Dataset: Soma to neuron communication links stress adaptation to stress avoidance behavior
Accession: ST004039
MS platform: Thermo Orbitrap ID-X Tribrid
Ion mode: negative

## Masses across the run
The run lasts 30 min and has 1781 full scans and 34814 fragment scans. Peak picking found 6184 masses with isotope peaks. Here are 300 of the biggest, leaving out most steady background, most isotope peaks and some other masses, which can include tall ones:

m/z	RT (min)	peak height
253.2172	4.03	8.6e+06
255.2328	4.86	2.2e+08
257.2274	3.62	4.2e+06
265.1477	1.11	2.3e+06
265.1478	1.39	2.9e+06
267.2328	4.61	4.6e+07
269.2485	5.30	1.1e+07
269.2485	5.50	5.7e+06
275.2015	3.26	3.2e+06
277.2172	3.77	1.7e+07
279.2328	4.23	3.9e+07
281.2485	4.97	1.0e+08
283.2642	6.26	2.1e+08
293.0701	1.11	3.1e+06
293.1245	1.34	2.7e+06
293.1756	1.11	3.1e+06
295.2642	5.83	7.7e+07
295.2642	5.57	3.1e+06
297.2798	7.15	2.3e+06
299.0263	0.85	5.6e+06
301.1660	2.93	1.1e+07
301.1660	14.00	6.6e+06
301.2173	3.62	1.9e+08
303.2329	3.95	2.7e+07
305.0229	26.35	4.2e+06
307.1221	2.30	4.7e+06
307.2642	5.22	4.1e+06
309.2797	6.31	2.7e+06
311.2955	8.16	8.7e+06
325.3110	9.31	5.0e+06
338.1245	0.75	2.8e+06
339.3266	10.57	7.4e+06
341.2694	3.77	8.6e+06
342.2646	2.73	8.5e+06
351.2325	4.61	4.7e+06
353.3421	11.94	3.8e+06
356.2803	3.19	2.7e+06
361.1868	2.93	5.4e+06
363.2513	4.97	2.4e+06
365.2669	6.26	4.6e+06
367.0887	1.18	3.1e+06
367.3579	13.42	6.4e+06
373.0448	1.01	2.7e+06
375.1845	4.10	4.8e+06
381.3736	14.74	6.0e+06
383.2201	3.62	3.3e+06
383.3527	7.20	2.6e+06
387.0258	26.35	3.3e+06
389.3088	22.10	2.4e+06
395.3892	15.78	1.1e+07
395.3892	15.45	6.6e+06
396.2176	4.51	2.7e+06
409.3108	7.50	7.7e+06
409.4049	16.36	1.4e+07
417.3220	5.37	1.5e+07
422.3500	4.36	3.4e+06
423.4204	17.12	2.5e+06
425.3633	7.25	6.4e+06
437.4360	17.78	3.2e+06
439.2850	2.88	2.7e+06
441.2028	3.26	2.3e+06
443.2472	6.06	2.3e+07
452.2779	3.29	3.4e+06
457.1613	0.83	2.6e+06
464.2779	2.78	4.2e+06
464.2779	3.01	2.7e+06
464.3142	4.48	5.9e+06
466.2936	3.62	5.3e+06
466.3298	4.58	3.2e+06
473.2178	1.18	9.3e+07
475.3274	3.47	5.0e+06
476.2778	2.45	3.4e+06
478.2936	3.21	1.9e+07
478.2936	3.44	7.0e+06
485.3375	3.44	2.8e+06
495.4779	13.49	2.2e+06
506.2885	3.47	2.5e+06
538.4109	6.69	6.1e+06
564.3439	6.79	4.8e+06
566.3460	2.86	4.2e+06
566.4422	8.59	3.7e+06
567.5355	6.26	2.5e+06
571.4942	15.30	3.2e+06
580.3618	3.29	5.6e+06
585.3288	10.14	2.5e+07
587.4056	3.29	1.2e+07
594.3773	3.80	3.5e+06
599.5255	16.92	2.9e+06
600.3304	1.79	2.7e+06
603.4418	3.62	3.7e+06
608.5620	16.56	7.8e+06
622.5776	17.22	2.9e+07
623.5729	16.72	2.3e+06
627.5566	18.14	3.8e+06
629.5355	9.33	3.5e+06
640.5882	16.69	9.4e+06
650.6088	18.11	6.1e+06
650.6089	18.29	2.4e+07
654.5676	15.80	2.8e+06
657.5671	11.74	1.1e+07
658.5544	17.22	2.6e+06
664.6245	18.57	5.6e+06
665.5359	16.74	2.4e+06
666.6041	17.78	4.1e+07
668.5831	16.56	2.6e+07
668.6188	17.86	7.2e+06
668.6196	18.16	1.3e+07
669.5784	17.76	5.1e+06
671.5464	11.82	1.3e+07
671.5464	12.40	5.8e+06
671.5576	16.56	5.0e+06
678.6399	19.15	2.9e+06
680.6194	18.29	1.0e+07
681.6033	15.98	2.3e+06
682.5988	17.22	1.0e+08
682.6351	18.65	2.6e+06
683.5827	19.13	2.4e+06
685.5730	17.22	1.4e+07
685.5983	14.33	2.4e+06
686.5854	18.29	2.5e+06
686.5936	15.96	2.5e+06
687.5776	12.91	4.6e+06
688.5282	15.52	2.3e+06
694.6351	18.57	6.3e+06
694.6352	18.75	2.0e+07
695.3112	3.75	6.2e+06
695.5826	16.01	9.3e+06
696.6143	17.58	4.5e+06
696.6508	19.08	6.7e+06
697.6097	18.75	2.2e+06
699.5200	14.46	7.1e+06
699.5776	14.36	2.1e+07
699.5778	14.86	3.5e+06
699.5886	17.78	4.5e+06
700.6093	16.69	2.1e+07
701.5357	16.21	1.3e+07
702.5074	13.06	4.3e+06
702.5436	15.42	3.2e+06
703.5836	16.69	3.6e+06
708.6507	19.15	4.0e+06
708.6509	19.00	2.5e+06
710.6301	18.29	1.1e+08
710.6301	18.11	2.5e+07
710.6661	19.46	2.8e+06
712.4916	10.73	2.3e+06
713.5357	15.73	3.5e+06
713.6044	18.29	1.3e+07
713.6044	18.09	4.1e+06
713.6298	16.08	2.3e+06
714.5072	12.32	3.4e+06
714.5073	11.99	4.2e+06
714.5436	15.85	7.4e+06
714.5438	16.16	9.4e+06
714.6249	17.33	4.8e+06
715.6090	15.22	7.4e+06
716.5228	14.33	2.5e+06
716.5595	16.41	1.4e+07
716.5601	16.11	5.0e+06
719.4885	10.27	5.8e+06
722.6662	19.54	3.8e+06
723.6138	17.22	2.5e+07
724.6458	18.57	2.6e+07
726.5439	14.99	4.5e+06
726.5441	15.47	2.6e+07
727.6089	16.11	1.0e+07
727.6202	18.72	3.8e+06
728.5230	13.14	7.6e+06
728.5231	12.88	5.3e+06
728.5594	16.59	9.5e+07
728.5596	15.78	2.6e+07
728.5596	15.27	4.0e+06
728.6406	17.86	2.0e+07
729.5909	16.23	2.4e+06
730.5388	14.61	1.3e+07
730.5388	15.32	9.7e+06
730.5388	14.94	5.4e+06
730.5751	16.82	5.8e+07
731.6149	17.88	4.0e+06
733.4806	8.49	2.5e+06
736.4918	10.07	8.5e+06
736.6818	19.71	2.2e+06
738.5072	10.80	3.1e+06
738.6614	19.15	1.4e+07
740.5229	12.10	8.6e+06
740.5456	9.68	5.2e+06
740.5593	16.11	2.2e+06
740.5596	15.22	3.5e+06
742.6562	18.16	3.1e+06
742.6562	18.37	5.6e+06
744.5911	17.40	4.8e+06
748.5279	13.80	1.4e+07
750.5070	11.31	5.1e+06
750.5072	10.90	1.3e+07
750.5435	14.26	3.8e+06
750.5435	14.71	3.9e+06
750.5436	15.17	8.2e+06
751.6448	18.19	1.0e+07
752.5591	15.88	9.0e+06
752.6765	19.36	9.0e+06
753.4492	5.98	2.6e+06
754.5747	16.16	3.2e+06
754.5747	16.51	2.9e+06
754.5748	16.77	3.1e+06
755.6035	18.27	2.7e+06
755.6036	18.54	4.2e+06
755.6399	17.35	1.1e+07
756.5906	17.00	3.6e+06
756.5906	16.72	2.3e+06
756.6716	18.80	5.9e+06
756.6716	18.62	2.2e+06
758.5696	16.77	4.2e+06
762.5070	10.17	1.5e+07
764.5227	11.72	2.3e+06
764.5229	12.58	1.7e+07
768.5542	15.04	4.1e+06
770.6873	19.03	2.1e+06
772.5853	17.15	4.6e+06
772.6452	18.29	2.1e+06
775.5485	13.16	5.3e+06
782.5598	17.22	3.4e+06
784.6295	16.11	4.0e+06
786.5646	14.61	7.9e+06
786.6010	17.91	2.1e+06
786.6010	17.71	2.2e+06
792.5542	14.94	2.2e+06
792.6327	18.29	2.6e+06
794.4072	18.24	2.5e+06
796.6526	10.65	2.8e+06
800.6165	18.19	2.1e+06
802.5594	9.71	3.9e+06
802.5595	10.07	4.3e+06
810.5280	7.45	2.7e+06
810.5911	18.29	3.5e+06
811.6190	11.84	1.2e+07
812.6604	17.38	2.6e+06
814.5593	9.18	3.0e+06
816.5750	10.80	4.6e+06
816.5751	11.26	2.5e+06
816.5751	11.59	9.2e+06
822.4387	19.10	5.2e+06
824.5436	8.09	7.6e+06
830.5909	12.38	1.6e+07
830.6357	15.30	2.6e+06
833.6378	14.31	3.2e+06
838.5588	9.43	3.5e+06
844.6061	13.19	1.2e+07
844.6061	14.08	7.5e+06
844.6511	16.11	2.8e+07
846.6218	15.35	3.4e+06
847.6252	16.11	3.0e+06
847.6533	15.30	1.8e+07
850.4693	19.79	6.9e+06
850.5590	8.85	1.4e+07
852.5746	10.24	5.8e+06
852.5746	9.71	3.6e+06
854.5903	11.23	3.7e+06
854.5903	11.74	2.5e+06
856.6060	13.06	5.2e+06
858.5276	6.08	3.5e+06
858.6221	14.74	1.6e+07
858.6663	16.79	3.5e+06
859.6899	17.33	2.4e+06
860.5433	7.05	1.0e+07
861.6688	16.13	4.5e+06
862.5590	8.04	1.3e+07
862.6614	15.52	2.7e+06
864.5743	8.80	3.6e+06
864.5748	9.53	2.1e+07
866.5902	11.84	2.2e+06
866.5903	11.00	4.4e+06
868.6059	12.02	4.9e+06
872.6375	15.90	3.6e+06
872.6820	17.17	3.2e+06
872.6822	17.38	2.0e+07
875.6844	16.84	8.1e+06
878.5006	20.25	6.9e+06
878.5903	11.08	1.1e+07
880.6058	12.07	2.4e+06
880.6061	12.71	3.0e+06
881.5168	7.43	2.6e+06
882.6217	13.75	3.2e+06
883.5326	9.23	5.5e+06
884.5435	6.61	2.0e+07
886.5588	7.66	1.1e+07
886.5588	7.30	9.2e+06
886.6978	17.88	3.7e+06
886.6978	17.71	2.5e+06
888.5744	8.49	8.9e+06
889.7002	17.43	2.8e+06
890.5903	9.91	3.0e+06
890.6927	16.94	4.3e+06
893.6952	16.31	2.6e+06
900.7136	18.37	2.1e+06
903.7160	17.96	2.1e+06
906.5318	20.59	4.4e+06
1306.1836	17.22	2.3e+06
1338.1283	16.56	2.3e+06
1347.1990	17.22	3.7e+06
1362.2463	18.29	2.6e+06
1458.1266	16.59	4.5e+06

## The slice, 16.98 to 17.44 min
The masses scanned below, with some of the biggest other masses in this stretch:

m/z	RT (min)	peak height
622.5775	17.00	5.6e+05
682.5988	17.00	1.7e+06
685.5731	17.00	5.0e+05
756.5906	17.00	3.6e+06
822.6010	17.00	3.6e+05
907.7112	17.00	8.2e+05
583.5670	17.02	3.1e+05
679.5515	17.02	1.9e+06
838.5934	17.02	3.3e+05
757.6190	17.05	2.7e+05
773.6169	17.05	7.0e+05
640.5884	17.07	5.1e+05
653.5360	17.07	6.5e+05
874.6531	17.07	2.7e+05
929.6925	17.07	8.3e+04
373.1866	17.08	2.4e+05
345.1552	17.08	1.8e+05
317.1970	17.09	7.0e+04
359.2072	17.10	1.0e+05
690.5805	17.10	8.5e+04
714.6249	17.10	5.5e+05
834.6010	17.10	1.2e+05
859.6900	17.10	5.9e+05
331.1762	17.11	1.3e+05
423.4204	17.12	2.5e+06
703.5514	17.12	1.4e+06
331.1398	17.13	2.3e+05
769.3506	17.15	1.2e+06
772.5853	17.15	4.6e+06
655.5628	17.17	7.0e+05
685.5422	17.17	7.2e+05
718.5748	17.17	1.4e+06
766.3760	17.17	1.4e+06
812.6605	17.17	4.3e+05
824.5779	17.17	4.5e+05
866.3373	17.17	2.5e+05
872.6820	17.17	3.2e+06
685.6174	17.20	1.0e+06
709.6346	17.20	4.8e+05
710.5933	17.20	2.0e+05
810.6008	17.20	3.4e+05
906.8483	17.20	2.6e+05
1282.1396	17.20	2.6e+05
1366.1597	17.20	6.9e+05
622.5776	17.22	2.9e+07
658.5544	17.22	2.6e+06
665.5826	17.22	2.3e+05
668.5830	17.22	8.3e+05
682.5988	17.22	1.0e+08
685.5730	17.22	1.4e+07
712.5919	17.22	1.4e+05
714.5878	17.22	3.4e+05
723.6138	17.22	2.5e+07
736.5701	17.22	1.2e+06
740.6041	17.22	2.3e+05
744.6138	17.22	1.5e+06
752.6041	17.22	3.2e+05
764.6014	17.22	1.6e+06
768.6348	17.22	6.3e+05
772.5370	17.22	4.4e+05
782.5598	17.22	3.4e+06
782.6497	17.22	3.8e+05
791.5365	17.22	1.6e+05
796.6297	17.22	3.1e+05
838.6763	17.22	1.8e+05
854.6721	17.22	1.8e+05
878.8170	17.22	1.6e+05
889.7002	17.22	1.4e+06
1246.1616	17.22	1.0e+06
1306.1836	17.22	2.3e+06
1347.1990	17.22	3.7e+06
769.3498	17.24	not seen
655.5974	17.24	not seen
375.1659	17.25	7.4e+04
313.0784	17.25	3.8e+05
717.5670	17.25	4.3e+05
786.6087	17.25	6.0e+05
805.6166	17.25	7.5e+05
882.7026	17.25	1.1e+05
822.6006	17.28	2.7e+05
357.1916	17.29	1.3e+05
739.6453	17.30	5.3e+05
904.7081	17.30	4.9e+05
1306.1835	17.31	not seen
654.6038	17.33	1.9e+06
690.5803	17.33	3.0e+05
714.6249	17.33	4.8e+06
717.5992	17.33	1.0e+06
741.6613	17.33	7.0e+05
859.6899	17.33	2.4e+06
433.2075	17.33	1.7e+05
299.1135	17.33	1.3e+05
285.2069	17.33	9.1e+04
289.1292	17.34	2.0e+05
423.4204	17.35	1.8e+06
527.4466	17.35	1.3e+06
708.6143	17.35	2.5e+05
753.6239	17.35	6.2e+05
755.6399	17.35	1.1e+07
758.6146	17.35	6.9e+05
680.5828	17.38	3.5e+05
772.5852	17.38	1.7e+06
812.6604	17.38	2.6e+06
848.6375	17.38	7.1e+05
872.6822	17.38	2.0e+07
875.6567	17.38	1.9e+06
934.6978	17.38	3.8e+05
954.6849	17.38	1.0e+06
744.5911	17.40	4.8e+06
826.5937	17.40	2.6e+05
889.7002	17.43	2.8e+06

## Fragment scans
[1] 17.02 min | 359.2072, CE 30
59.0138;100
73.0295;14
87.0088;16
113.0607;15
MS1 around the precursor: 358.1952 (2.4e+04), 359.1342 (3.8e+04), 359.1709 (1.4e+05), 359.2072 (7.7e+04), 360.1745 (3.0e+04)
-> Ion formula C18H31O7-; adduct and structure open.
Assigned peaks:
- m/z 113.0607 C6H9O2-
- m/z 87.0088 C3H3O3-
- m/z 73.0295 C3H5O2-
- m/z 59.0138 C2H3O2-

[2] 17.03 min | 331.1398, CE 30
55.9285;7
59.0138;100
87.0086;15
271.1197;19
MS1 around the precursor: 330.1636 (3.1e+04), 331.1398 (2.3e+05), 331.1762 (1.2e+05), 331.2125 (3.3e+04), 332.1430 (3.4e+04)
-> Ion formula C15H23O8-; adduct and structure open.
Assigned peaks:
- m/z 271.1197 C13H19O6- (loss of C2H4O2)
- m/z 87.0086 C3H3O3-
- m/z 59.0138 C2H3O2-

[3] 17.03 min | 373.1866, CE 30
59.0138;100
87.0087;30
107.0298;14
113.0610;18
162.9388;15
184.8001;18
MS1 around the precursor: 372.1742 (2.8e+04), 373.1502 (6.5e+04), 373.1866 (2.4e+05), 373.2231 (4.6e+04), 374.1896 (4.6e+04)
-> Ion formula C18H29O8-; adduct and structure open.
Assigned peaks:
- m/z 113.0610 C6H9O2-
- m/z 87.0087 C3H3O3-
- m/z 59.0138 C2H3O2-

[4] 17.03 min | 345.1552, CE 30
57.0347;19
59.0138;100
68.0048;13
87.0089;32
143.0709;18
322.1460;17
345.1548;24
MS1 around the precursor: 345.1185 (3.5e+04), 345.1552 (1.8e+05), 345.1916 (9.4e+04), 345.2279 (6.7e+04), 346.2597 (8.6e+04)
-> Ion formula C16H25O8-; adduct and structure open.
Assigned peaks:
- m/z 345.1548 C16H25O8- precursor
- m/z 143.0709 C7H11O3-
- m/z 87.0089 C3H3O3-
- m/z 59.0138 C2H3O2-
- m/z 57.0347 C3H5O-

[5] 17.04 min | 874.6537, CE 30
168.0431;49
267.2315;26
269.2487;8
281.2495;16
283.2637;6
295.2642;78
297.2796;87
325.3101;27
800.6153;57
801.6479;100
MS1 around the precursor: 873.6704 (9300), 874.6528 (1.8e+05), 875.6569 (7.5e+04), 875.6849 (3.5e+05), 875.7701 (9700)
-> phosphatidylcholine; PC 19:0_19:1; C46H90NO8P; [M+CH3COO]-.
Assigned peaks:
- m/z 800.6153 C45H87NO8P- (loss of C3H6O2)
- m/z 297.2796 C19H37O2-
- m/z 295.2642 C19H35O2-
- m/z 283.2637 C18H35O2-
- m/z 281.2495 C18H33O2-
- m/z 269.2487 C17H33O2-
- m/z 168.0431 C4H11NO4P-

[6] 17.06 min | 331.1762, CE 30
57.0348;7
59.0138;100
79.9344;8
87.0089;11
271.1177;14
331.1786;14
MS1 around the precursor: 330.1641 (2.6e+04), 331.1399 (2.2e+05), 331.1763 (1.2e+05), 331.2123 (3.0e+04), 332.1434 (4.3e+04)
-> Ion formula C16H27O7-; adduct and structure open.
Assigned peaks:
- m/z 331.1786 C16H27O7- precursor
- m/z 271.1177 C13H19O6- (loss of C3H8O)
- m/z 87.0089 C3H3O3-
- m/z 59.0138 C2H3O2-
- m/z 57.0348 C3H5O-

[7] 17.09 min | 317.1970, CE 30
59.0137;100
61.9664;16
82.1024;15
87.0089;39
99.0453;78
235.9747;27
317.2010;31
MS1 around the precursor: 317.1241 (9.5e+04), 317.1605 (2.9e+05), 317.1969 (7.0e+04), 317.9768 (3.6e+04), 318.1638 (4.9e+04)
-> Ion formula probably C16H29O6-. The spectrum may be mixed.
Assigned peaks:
- m/z 99.0453 C5H7O2-
- m/z 87.0089 C3H3O3-
- m/z 59.0137 C2H3O2-

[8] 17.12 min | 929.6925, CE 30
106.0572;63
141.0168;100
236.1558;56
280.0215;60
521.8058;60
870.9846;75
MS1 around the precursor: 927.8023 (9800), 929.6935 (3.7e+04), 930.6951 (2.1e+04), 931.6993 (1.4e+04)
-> Ion formula C49H99N2NaO10P-; adduct and structure open. This ion alone may not settle the call.

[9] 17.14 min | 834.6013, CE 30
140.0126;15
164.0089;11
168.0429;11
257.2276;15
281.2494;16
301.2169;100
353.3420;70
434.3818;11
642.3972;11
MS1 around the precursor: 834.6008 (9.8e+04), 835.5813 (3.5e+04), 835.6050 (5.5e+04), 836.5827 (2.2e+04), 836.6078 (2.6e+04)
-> phosphatidylethanolamine; PE 20:5_23:0; C48H86NO8P; [M-H]-.
Assigned peaks:
- m/z 353.3420 C23H45O2-
- m/z 301.2169 C20H29O2-
- m/z 281.2494 C18H33O2-
- m/z 257.2276 C19H29-
- m/z 168.0429 C4H11NO4P-
- m/z 140.0126 C2H7NO4P-

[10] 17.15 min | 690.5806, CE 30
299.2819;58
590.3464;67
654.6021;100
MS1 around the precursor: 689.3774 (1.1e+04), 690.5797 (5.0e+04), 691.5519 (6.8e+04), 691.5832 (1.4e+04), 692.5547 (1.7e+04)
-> Ion formula C40H81ClNO5-; adduct and structure open. This scan alone may not settle the call.

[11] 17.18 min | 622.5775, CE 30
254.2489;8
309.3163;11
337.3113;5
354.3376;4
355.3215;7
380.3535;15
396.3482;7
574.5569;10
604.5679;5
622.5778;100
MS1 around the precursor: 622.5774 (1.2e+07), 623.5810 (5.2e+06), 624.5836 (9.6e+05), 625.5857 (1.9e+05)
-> Ion formula C39H76NO4-; adduct and structure open.
Assigned peaks:
- m/z 622.5778 C39H76NO4- precursor
- m/z 604.5679 C39H74NO3- (loss of H2O)
- m/z 574.5569 C38H72NO2- (loss of CH4O2)
- m/z 396.3482 C24H46NO3-
- m/z 380.3535 C24H46NO2-
- m/z 355.3215 C22H43O3-
- m/z 354.3376 C22H44NO2-
- m/z 337.3113 C22H41O2-
- m/z 309.3163 C21H41O-
- m/z 254.2489 C16H32NO-

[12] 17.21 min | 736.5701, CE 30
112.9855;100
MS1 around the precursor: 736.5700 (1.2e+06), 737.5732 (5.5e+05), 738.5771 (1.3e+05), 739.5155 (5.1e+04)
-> Appears at about the same time as scan 11, and the two masses fit one molecule, C39H77NO4, as [M-H]- there and [M+CF3COO]- here. Going by this scan only: Ion formula C41H79NNaO8-; adduct and structure open. This ion alone may not settle the call.
Assigned peaks:
- m/z 112.9855 C2H2NaO4-

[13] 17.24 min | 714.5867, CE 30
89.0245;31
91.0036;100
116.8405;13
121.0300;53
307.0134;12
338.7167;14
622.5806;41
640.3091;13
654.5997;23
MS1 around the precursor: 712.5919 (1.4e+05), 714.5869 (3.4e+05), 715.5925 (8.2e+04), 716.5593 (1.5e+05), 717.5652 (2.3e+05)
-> Ion formula probably C41H80NO8-. This ion alone may not settle the call.
Assigned peaks:
- m/z 121.0300 C7H5O2-
- m/z 91.0036 C2H3O4-
- m/z 89.0245 C3H5O3-

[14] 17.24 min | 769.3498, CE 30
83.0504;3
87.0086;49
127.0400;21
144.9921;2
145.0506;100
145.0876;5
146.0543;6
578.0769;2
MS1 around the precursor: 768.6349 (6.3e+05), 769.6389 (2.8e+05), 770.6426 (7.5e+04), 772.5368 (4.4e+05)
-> No confident match or formula.

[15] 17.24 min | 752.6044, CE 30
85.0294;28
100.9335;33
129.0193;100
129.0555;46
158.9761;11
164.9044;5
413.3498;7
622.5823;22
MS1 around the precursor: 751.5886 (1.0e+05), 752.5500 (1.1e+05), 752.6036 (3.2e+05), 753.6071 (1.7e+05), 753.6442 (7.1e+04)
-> Ion formula probably C44H82NO8-.
Assigned peaks:
- m/z 129.0555 C6H9O3-
- m/z 129.0193 C5H5O4-
- m/z 85.0294 C4H5O2-

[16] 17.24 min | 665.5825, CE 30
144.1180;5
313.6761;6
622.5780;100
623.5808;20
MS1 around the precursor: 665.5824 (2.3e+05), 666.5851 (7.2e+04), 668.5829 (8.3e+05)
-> Reads as inorganic or metal-containing ion.

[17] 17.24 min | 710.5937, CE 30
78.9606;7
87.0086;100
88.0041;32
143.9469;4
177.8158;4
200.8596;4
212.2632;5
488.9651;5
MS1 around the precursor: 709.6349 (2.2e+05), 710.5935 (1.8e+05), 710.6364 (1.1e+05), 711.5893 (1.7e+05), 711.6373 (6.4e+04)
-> Ranked ion formulas (unconfirmed): C42H80NO7-, score 0.73. Assuming C42H80NO7-: peaks explained: 88.0041 C2H2NO3-, 87.0086 C3H3O3-.

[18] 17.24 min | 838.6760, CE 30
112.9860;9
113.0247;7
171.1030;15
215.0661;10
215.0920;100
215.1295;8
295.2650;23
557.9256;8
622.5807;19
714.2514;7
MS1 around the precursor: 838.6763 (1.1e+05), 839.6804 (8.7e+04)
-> No annotation.

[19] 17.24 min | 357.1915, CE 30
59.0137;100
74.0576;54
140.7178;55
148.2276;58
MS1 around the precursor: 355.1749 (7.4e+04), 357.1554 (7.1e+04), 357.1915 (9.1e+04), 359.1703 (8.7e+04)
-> Ion formula C18H29O7-; adduct and structure open. This scan alone may not settle the call.

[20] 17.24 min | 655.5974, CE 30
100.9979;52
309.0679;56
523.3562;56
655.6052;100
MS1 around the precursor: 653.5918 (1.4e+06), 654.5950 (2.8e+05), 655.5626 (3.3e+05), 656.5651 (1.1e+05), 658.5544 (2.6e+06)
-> Reads as inorganic or metal-containing ion. This scan alone may not settle the call.

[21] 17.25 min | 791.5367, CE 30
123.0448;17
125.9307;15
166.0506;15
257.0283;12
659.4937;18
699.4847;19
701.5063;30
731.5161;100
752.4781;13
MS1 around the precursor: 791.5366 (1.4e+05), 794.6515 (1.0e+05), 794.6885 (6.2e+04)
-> Losses from the precursor: C2H4O2 to 731.5161, C5H8O4 to 659.4937.

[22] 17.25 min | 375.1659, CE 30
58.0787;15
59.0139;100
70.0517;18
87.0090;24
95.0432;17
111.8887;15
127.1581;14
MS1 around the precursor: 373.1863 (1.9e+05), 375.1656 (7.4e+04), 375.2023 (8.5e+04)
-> Ion formula probably C17H27O9-. This scan alone may not settle the call. The spectrum may be mixed.
Assigned peaks:
- m/z 87.0090 C3H3O3-
- m/z 59.0139 C2H3O2-

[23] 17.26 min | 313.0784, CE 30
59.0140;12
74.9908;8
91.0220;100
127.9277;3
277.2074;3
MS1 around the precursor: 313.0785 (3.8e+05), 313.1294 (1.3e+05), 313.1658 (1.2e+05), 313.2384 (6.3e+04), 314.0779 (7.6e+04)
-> Ranked ion formulas (unconfirmed): C11H21O6S2-, score 0.70. The first would be C11H22O6S2 as [M-H]-. Assuming C11H21O6S2-: fragments: 91.0220 C3H7OS-, 74.9908 C2H3OS-, 59.0140 C2H3O2-.

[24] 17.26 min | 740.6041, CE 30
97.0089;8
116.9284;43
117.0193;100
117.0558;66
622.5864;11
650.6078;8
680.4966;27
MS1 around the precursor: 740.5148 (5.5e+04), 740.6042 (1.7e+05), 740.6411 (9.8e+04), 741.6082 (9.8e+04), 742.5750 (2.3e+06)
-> No annotation. The spectrum may be mixed.

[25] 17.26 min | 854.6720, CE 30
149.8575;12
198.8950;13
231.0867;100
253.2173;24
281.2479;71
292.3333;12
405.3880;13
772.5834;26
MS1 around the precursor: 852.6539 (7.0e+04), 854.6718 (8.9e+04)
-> Ion formula probably C49H92NO10-. This ion alone may not settle the call.
Assigned peaks:
- m/z 281.2479 C18H33O2-
- m/z 253.2173 C16H29O2-
- m/z 231.0867 C10H15O6-

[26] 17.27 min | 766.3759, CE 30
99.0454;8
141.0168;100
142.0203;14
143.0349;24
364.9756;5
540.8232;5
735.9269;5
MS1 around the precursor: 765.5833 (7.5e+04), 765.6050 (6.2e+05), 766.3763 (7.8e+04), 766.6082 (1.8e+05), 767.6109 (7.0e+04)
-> Not annotated. The spectrum may be mixed.

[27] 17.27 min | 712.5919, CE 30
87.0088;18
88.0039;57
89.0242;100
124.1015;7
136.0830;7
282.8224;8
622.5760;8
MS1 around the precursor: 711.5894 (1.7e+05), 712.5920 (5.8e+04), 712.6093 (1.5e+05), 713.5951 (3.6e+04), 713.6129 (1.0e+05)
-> No confident match or formula. The spectrum may be mixed.

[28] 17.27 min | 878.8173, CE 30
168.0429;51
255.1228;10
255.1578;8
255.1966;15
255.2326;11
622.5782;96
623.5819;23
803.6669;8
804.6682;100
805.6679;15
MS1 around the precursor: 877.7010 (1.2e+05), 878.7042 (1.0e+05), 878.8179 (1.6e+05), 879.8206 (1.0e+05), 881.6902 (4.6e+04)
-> Ion formula probably C55H108NO6-. This scan alone may not settle the call.
Assigned peaks:
- m/z 622.5782 C39H76NO4-
- m/z 255.2326 C16H31O2-
- m/z 255.1966 C15H27O3-
- m/z 255.1228 C13H19O5-
- m/z 168.0429 C8H8O4-•

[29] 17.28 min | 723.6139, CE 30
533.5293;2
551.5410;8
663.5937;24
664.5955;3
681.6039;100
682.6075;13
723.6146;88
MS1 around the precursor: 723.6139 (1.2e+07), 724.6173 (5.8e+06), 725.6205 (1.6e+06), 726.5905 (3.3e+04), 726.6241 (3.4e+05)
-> Ion formula C44H83O7-; adduct and structure open.
Assigned peaks:
- m/z 723.6146 C44H83O7- precursor
- m/z 681.6039 C42H81O6- (loss of C2H2O)
- m/z 663.5937 C42H79O5- (loss of C2H4O2)
- m/z 551.5410 C36H71O3-

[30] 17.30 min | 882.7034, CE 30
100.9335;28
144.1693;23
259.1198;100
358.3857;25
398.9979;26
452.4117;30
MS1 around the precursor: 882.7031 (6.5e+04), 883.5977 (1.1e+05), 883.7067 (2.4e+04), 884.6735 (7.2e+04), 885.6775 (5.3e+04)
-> Ion formula probably C51H96NO10-.

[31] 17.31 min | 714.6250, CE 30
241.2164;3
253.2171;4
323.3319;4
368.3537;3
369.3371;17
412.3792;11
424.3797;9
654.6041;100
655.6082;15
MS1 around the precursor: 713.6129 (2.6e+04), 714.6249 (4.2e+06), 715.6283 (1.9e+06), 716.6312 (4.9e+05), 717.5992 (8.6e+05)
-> Likely formula C40H81NO5 ([M+CH3COO]-, ion C42H84NO7-).
Assigned peaks:
- m/z 654.6041 C40H80NO5- (loss of C2H4O2)
- m/z 424.3797 C26H50NO3-
- m/z 412.3792 C25H50NO3-
- m/z 369.3371 C23H45O3-

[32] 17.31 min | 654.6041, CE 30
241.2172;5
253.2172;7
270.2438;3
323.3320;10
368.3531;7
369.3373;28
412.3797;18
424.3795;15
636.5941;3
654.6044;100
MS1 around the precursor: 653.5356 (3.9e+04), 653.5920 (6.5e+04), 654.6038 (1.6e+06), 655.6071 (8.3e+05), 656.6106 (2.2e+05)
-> Comes out with scan 31, and the two masses fit one molecule, C40H81NO5, as [M+CH3COO]- there and [M-H]- here. That would make the ion C40H80NO5-.
Assigned peaks:
- m/z 654.6044 C40H80NO5- precursor
- m/z 636.5941 C40H78NO4- (loss of H2O)
- m/z 424.3795 C26H50NO3-
- m/z 412.3797 C25H50NO3-
- m/z 369.3373 C23H45O3-
- m/z 368.3531 C23H46NO2-
- m/z 323.3320 C22H43O-
- m/z 270.2438 C16H32NO2-
- m/z 253.2172 C16H29O2-
- m/z 241.2172 C15H29O2-

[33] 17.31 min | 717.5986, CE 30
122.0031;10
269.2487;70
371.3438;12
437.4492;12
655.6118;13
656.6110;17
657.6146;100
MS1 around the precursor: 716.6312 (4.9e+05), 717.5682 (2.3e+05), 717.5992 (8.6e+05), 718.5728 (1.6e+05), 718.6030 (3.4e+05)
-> Comes out with scan 31, and the two masses fit one molecule, C40H81NO5, as [M+CH3COO]- there and [M+NO3]- here. Going by this scan only: Ranked ion formulas (unconfirmed): C40H81N2O8-, score 0.57. The first would be C38H78N2O6 as [M+CH3COO]-. Assuming C40H81N2O8-: peaks explained: 371.3438 C25H43N2-, 269.2487 C17H33O2-.

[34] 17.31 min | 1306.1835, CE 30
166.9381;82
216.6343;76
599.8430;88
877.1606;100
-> Ion formula C80H157N2O10-; adduct and structure open. This ion alone may not settle the call. Much of the strong signal is not assigned to this ion.

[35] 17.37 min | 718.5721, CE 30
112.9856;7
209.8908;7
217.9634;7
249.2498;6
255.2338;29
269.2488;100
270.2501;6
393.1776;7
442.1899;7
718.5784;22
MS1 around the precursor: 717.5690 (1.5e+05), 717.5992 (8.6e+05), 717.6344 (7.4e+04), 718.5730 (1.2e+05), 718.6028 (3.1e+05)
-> Tentatively the lipid PE O-35:0 (C40H82NO7P, [M-H]-). This scan alone may not settle the call. The spectrum may be mixed.
Assigned peaks:
- m/z 718.5784 C40H81NO7P- precursor
- m/z 269.2488 C17H33O2-
- m/z 255.2338 C16H31O2-

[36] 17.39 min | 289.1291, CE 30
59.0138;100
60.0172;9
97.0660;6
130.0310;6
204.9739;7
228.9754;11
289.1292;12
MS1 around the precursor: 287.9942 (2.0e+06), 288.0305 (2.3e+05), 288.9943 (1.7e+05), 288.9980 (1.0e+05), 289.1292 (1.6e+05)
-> Ion formula probably C13H21O7-. This scan alone may not settle the call. The spectrum may be mixed.
Assigned peaks:
- m/z 289.1292 C13H21O7- precursor
- m/z 97.0660 C6H9O-
- m/z 59.0138 C2H3O2-

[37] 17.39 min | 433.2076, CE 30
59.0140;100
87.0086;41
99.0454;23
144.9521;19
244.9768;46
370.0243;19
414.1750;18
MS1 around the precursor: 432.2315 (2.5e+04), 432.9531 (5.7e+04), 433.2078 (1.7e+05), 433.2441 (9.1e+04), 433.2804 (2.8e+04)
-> Ion formula probably C20H33O10-. This scan alone may not settle the call. The spectrum may be mixed.
Assigned peaks:
- m/z 99.0454 C5H7O2-
- m/z 87.0086 C3H3O3-
- m/z 59.0140 C2H3O2-

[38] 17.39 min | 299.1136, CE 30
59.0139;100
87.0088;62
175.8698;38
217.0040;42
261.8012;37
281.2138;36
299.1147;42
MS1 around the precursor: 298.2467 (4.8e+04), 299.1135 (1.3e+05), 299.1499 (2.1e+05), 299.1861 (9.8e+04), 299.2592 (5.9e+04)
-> Ion formula probably C14H19O7-. This scan alone may not settle the call. The spectrum may be mixed.
Assigned peaks:
- m/z 299.1147 C14H19O7- precursor
- m/z 87.0088 C3H3O3-
- m/z 59.0139 C2H3O2-

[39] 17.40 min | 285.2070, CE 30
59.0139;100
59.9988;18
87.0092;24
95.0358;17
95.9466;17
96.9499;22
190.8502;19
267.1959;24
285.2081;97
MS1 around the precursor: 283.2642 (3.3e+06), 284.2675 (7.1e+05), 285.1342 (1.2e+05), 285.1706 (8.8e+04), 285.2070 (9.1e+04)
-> Ion formula C16H29O4-; adduct and structure open. This scan alone may not settle the call. The spectrum may be mixed.
Assigned peaks:
- m/z 285.2081 C16H29O4- precursor
- m/z 267.1959 C16H27O3- (loss of H2O)
- m/z 95.0358 C2H7O4-
- m/z 87.0092 C3H3O3-
- m/z 59.0139 C2H3O2-

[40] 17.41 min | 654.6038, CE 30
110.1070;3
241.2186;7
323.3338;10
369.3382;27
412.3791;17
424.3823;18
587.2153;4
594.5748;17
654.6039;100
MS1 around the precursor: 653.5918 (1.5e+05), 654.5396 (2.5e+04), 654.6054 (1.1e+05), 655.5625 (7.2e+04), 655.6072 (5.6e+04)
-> Appears at about the same time as scan 31, and together they fit one molecule, C40H81NO5, as [M+CH3COO]- there and [M-H]- here. So this ion is probably C40H80NO5-.

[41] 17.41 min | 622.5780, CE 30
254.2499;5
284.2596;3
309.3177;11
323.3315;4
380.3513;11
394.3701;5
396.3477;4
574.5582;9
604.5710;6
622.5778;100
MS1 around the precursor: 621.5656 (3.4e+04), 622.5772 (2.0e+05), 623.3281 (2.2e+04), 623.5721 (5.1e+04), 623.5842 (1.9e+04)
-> Ion formula C39H76NO4-; adduct and structure open.

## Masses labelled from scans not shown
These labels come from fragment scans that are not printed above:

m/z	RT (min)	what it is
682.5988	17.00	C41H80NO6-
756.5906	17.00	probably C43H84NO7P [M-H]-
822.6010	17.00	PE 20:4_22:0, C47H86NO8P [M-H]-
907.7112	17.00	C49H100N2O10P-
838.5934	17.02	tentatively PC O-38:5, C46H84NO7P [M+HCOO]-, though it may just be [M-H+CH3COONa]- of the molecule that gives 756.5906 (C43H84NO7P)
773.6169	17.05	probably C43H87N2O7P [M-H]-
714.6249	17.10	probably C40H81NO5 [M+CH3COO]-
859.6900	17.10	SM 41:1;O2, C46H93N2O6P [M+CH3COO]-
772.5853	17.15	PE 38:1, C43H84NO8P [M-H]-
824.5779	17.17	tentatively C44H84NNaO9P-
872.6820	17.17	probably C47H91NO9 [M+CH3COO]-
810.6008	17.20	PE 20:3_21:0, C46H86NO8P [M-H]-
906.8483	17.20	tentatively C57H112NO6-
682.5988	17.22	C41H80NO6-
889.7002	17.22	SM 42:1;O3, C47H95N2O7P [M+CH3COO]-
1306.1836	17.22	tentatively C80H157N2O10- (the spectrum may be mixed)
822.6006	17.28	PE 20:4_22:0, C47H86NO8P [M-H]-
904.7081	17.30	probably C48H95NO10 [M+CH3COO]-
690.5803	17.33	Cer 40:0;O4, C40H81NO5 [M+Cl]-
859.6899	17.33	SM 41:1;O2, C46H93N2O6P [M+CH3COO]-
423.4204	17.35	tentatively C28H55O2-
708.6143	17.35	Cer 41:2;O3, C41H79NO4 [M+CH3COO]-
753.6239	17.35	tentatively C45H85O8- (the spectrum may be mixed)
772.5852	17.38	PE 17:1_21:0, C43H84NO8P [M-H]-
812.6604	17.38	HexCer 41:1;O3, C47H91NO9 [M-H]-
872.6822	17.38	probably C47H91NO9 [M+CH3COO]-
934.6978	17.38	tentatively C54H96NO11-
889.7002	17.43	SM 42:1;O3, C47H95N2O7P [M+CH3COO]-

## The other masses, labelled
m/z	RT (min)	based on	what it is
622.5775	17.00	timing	probably [M-H]- of the molecule that gives 682.5988 (C39H77NO4)
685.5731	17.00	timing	probably [M+NO3]- of the molecule that gives 682.5988 (C39H77NO4)
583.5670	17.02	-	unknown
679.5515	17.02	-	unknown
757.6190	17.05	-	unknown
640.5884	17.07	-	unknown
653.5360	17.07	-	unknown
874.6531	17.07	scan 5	PC 19:0_19:1, C46H90NO8P [M+CH3COO]-
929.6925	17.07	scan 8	probably C49H99N2NaO10P-
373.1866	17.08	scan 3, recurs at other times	C18H29O8- (perhaps background, or a peak's tail)
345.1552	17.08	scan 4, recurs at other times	C16H25O8- (perhaps background, or a peak's tail)
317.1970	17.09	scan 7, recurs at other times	tentatively C16H29O6- (the spectrum may be mixed) (perhaps background, or a peak's tail)
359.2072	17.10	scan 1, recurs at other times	C18H31O7- (perhaps background, or a peak's tail)
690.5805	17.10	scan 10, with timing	probably [M+Cl]- of the molecule that gives 714.6249 (C40H81NO5)
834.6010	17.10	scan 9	PE 20:5_23:0, C48H86NO8P [M-H]-
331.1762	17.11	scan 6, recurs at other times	C16H27O7- (perhaps background, or a peak's tail)
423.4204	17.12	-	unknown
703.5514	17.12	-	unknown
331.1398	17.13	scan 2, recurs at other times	C15H23O8- (perhaps background, or a peak's tail)
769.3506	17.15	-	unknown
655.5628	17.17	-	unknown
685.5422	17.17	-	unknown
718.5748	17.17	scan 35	tentatively PE O-35:0, C40H82NO7P [M-H]- (the spectrum may be mixed)
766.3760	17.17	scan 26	unknown
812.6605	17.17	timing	probably [M-H]- of the molecule that gives 872.6820 (C47H91NO9)
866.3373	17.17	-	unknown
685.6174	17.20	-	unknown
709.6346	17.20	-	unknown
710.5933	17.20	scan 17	unknown
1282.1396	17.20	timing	probably [M+Cl]- of the molecule that gives 1306.1836 (tentatively C78H154N2O8)
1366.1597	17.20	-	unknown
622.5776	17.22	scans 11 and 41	C39H76NO4-, which with 668.5830, 658.5544, 685.5730 and 1246.1616 fits [M-H]- of C39H77NO4
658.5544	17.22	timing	probably [M+Cl]- of the molecule that gives 622.5776 (C39H77NO4)
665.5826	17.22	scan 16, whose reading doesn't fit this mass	unknown
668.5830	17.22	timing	probably [M+HCOO]- of the molecule that gives 622.5776 (C39H77NO4)
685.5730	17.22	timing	probably [M+NO3]- of the molecule that gives 622.5776 (C39H77NO4)
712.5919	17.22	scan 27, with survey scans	probably an isotope peak of 710.5933
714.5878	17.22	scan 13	tentatively C41H80NO8-
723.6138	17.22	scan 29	C44H83O7-, which with 786.6087 and 805.6166 fits [M-H]- of C44H84O7
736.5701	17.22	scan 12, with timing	probably C41H79NNaO8-, though it may just be [M+CF3COO]- of the molecule that gives 622.5776 (C39H77NO4)
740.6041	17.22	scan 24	unknown
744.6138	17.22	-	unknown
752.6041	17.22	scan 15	tentatively C44H82NO8-
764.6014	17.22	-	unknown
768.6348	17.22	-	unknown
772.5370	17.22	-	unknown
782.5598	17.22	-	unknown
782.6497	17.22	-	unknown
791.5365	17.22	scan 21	unknown
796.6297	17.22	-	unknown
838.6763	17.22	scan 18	unknown
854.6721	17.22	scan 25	tentatively C49H92NO10-
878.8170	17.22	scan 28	tentatively C55H108NO6-
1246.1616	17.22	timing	probably [2M-H]- of the molecule that gives 622.5776 (C39H77NO4)
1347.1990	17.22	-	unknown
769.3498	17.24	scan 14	unknown
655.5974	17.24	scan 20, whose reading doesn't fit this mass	unknown
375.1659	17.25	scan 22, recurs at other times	tentatively C17H27O9- (the spectrum may be mixed) (perhaps background, or a peak's tail)
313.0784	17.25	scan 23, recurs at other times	unknown (perhaps background, or a peak's tail)
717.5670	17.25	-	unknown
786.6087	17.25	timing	probably [M+NO3]- of the molecule that gives 723.6138 (C44H84O7)
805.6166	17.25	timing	probably [M-H+CH3COONa]- of the molecule that gives 723.6138 (C44H84O7)
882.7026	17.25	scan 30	tentatively C51H96NO10-
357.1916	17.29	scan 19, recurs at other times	probably C18H29O7- (perhaps background, or a peak's tail)
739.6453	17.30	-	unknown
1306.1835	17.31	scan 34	probably C80H157N2O10- (the spectrum may be mixed) (not in the survey scan, so doubtful)
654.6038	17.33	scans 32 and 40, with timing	probably [M-H]- of the molecule that gives 690.5803 (Cer 40:0;O4)
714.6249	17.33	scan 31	probably C40H81NO5 [M+CH3COO]-
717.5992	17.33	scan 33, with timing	probably [M+NO3]- of the molecule that gives 690.5803 (Cer 40:0;O4)
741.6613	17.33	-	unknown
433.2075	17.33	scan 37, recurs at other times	tentatively C20H33O10- (the spectrum may be mixed) (perhaps background, or a peak's tail)
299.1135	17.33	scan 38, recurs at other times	tentatively C14H19O7- (the spectrum may be mixed) (perhaps background, or a peak's tail)
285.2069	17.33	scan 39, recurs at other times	probably C16H29O4- (the spectrum may be mixed) (perhaps background, or a peak's tail)
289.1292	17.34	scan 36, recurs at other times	tentatively C13H21O7- (the spectrum may be mixed) (perhaps background, or a peak's tail)
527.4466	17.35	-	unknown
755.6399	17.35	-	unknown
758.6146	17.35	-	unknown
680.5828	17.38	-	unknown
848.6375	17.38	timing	probably [M+Cl]- of the molecule that gives 812.6604 (HexCer 41:1;O3)
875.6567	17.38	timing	probably [M+NO3]- of the molecule that gives 812.6604 (HexCer 41:1;O3)
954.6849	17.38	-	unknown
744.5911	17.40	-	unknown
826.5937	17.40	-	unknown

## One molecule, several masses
- At 17.00 min, 3 masses probably come from one molecule, C39H77NO4: 682.5988 [M+CH3COO]-, 622.5775 [M-H]- and 685.5731 [M+NO3]-.
- At 17.10 min, 2 masses probably come from one molecule, C40H81NO5: 714.6249 [M+CH3COO]- and 690.5805 [M+Cl]-.
- At 17.17 min, 2 masses probably come from one molecule, C47H91NO9: 872.6820 [M+CH3COO]- and 812.6605 [M-H]-.
- At 17.22 min, 5 masses probably come from one molecule, C39H77NO4: 622.5776 [M-H]-, 668.5830 [M+HCOO]-, 658.5544 [M+Cl]-, 685.5730 [M+NO3]- and 1246.1616 [2M-H]-.
- At 17.22 min, 3 masses probably come from one molecule, C44H84O7: 723.6138 [M-H]-, 786.6087 [M+NO3]- and 805.6166 [M-H+CH3COONa]-.
- At 17.22 min, 2 masses probably come from one molecule, C78H154N2O8: 1306.1836 [M+CH3COO]- and 1282.1396 [M+Cl]-.
- At 17.33 min, 3 masses probably come from one molecule, Cer 40:0;O4 (C40H81NO5): 690.5803 [M+Cl]-, 654.6038 [M-H]- and 717.5992 [M+NO3]-.
- At 17.38 min, 3 masses probably come from one molecule, HexCer 41:1;O3 (C47H91NO9): 812.6604 [M-H]-, 848.6375 [M+Cl]- and 875.6567 [M+NO3]-.